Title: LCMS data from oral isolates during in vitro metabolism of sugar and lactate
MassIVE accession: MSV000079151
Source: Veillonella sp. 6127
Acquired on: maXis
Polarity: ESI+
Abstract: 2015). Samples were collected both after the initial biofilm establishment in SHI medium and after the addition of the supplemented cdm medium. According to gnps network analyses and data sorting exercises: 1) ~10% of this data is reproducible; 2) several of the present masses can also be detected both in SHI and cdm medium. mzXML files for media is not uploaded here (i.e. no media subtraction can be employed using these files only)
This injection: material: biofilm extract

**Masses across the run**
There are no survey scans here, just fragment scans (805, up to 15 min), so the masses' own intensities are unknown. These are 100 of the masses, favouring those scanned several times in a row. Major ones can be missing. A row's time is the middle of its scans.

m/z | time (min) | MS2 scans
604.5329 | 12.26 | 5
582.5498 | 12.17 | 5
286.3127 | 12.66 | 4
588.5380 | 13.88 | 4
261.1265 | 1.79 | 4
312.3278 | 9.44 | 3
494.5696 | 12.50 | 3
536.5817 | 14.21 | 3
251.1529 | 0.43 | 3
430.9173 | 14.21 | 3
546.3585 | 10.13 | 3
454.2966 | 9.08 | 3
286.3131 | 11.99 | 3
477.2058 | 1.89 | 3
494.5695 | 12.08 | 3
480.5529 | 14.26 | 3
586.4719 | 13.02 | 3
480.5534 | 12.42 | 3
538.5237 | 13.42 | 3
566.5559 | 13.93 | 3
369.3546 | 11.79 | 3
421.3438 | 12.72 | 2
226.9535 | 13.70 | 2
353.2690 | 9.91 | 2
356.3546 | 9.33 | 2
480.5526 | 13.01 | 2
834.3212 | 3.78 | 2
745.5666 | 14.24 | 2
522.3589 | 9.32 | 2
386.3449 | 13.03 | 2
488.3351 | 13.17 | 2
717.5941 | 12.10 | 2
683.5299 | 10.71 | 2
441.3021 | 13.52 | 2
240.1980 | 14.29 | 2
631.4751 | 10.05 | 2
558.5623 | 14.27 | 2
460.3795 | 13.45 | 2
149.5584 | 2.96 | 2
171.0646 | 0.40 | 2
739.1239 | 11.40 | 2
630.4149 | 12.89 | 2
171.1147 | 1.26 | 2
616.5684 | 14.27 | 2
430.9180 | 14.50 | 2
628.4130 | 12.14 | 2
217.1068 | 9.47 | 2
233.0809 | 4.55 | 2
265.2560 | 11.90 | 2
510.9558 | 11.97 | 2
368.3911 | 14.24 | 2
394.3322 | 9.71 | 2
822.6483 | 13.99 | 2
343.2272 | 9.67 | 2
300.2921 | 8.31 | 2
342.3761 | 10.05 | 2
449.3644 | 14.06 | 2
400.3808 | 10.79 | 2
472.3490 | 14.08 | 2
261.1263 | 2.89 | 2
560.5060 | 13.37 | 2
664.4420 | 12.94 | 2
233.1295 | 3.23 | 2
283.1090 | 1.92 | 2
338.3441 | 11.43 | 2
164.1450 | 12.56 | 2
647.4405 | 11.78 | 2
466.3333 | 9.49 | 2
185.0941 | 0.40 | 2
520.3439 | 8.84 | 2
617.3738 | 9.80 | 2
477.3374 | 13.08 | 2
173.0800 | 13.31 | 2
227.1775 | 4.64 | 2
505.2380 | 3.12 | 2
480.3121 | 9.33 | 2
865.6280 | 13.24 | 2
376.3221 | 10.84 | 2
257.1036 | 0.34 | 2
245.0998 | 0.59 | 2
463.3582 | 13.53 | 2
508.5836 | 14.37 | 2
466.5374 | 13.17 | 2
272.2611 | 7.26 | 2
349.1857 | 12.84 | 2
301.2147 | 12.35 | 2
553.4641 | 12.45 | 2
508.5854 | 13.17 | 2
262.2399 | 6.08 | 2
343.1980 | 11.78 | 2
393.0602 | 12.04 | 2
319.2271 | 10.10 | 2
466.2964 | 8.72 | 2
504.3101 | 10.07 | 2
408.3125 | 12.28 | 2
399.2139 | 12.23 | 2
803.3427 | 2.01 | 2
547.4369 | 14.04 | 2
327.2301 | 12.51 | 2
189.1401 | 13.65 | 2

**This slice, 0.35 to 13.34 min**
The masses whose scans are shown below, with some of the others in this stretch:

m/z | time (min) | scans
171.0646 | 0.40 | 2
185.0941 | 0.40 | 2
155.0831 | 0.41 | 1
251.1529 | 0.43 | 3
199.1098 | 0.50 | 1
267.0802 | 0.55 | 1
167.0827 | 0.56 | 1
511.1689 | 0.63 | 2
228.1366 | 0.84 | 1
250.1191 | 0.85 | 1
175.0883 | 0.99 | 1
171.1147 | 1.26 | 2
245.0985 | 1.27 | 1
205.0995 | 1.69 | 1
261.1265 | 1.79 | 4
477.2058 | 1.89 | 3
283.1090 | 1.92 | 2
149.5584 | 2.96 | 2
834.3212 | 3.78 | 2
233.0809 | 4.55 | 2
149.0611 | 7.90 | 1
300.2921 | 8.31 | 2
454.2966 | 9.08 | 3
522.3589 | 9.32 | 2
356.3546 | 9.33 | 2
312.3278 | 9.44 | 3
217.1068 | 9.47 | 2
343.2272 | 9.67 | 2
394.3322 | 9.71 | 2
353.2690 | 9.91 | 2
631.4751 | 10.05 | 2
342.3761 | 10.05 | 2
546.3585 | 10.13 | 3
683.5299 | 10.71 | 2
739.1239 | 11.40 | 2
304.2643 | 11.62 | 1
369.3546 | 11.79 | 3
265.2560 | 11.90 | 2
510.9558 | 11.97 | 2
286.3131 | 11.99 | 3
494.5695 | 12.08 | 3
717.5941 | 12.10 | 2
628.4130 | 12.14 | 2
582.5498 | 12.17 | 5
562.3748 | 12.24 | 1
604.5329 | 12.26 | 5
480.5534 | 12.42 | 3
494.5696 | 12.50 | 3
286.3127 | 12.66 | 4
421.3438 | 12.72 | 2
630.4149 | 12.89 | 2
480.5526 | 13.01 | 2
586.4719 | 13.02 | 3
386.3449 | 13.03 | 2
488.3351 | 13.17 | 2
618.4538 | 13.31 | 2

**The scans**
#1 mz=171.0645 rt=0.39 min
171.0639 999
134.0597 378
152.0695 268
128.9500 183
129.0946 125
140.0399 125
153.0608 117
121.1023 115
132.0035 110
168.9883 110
Unknown.

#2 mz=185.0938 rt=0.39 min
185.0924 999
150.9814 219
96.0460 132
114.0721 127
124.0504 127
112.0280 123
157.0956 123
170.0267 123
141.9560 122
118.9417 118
Ion formula probably C8H13N2O3+. This scan alone may not settle the call. Some main peaks are unassigned, so the spectrum may be mixed.

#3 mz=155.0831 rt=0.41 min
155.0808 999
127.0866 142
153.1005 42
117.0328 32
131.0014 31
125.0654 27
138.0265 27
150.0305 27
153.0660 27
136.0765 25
Ion formula probably C7H11N2O2+. This scan alone may not settle the call.

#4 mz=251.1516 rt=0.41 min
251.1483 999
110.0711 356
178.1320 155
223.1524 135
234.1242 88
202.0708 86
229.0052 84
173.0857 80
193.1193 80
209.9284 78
Ion formula probably C12H19N4O2+. This scan alone may not settle the call.

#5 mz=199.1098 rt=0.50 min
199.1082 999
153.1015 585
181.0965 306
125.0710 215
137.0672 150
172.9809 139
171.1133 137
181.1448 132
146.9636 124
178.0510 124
Ion formula probably C9H15N2O3+.

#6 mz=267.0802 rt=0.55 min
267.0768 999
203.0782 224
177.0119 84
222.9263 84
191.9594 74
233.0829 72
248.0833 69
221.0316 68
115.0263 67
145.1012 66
Ion formula probably C10H16N2NaO3S+. This scan alone may not settle the call.

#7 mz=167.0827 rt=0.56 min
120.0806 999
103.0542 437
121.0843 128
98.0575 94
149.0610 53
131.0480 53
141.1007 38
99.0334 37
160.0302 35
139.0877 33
Ion formula probably C8H11N2O2+. This scan alone may not settle the call.

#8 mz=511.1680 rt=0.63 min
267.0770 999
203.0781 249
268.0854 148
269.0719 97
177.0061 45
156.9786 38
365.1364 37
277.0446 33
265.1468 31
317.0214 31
Ion formula probably C20H32N4NaO6S2+.

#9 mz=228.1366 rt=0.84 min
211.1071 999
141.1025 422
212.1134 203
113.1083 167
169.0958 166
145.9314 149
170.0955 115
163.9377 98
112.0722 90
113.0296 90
Ion C10H18N3O3+, likely [M+H]+ of C10H17N3O3; structure open. This scan alone may not settle the call.
Annotated peaks:
  211.1071: C10H15N2O3+ (NH3 lost)
  169.0958: C8H13N2O2+ (C2H5NO lost)
  141.1025: C7H13N2O+ (C3H5NO2 lost)
  113.1083: C6H13N2+
Possible structures for C10H17N3O3 [M+H]+ (probability):
  CC(C)CC1NC(=O)C(CC(N)=O)NC1=O, p=18%
  Cordycedipeptide A, CCC(C)C1NC(=O)C(CC(N)=O)NC1=O, p=7%
  something else, p=75%

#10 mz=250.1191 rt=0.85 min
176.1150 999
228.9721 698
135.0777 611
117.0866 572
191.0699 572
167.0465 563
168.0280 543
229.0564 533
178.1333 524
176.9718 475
Comes out with scan 9, and the two masses fit one molecule, C10H17N3O3, as [M+H]+ there and [M+Na]+ here. So this ion is probably C10H17N3NaO3+.

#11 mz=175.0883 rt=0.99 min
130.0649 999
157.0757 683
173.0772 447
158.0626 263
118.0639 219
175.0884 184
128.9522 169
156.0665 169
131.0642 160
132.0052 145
Ion formula probably C10H11N2O+.

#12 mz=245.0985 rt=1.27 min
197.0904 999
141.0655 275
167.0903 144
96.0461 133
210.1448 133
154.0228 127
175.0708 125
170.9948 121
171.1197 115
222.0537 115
Ion C10H17N2O3S+, likely [M+H]+ of C10H16N2O3S; structure open. This scan alone may not settle the call.
Annotated peaks:
  197.0904: C9H13N2O3+ (CH4S lost)
  141.0655: C6H9N2O2+
Possible structures for C10H16N2O3S [M+H]+ (probability):
  CSCCC1NC(=O)C2CC(O)CN2C1=O, p=48%
  something else, p=52%

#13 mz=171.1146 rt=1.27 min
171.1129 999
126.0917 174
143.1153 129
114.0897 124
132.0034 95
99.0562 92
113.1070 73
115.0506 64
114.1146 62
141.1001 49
Ion formula C8H15N2O2+; adduct and structure open. This scan alone may not settle the call.

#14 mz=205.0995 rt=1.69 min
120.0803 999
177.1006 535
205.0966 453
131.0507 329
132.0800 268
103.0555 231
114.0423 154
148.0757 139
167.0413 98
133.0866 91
Ion formula probably C11H13N2O2+.
Annotated peaks:
  205.0966: C11H13N2O2+ (precursor)
  177.1006: C10H13N2O+ (CO lost)
  148.0757: C9H10NO+ (C2H3NO lost)
  132.0800: C9H10N+ (C2H3NO2 lost)
  131.0507: C9H7O+ (C2H6N2O lost)
  120.0803: C8H10N+ (C3H3NO2 lost)
  103.0555: C8H7+

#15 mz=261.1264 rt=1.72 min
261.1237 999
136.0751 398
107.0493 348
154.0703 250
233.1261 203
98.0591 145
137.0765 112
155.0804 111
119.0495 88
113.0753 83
Tentatively cyclo(tyrosyl-prolyl), O=C1NC(Cc2ccc(O)cc2)C(=O)N2CCCC12 or a related isomer (C14H16N2O3, [M+H]+).

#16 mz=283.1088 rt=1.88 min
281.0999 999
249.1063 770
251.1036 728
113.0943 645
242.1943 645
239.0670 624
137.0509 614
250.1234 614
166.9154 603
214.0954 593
Ion formula probably C14H16N2NaO3+. This ion alone may not settle the call.

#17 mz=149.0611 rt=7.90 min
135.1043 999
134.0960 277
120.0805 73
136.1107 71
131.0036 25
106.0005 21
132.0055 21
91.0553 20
Ion formula probably C9H9O2+. This ion alone may not settle the call. Some main peaks are unassigned, so the spectrum may be mixed.

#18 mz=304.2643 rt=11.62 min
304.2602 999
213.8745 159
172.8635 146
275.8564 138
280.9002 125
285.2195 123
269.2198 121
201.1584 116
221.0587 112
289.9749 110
Ion formula C18H35NNaO+; adduct and structure open. This ion alone may not settle the call.

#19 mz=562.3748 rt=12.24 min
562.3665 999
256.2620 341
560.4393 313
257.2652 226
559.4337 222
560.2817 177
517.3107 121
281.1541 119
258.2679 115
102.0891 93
Losses from the precursor: C2H7N to 517.3107.

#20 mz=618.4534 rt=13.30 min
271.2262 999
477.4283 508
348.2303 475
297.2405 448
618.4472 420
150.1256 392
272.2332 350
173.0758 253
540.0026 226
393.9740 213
Losses from the precursor: C2H8NO4P to 477.4283.

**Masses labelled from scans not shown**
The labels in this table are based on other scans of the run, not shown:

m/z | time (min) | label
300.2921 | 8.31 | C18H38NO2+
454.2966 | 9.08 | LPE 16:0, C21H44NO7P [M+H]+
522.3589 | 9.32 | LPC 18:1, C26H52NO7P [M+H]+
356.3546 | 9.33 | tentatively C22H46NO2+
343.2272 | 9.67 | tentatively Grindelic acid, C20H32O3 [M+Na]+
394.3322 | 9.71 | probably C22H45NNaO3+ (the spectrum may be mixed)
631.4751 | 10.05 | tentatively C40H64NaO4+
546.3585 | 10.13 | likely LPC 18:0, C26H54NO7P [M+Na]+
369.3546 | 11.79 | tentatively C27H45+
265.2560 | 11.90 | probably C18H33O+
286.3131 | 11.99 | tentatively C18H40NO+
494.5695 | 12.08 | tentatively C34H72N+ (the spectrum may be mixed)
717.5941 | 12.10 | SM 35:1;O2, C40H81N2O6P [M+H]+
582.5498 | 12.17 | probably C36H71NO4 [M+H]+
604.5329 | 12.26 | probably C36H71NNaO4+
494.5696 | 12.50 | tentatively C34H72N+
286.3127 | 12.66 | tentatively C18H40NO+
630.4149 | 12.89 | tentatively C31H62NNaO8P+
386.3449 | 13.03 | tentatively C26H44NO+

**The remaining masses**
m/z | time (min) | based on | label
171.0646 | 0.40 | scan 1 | unknown
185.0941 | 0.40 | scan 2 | tentatively C8H13N2O3+ (the spectrum may be mixed)
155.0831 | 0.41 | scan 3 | tentatively C7H11N2O2+
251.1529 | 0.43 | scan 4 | tentatively C12H19N4O2+
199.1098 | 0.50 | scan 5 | tentatively C9H15N2O3+
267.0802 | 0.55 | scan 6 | tentatively C10H16N2NaO3S+
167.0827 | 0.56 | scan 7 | tentatively C8H11N2O2+
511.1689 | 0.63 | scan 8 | tentatively C20H32N4NaO6S2+
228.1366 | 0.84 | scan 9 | probably C10H17N3O3 [M+H]+
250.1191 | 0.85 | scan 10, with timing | probably [M+Na]+ of the molecule that gives 228.1366 (C10H17N3O3)
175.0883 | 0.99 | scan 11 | tentatively C10H11N2O+
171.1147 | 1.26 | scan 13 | probably C8H15N2O2+
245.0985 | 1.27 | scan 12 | probably C10H16N2O3S [M+H]+
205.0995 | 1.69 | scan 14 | tentatively C11H13N2O2+
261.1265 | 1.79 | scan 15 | tentatively cyclo(tyrosyl-prolyl) or an isomer, C14H16N2O3 [M+H]+
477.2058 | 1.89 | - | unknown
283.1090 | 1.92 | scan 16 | tentatively C14H16N2NaO3+
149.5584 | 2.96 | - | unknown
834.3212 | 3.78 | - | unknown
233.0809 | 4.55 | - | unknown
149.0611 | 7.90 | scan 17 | tentatively C9H9O2+ (the spectrum may be mixed)
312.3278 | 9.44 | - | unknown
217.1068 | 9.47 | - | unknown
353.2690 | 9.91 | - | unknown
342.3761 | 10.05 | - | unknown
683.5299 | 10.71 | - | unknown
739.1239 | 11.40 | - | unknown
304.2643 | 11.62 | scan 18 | probably C18H35NNaO+
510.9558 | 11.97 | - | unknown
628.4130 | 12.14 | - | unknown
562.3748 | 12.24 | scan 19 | unknown
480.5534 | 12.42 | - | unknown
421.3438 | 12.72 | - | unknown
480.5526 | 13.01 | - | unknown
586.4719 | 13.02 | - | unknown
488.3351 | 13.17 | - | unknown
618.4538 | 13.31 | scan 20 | unknown

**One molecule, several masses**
- At 0.84 min, 2 masses probably come from one molecule, C10H17N3O3: 228.1366 [M+H]+ and 250.1191 [M+Na]+.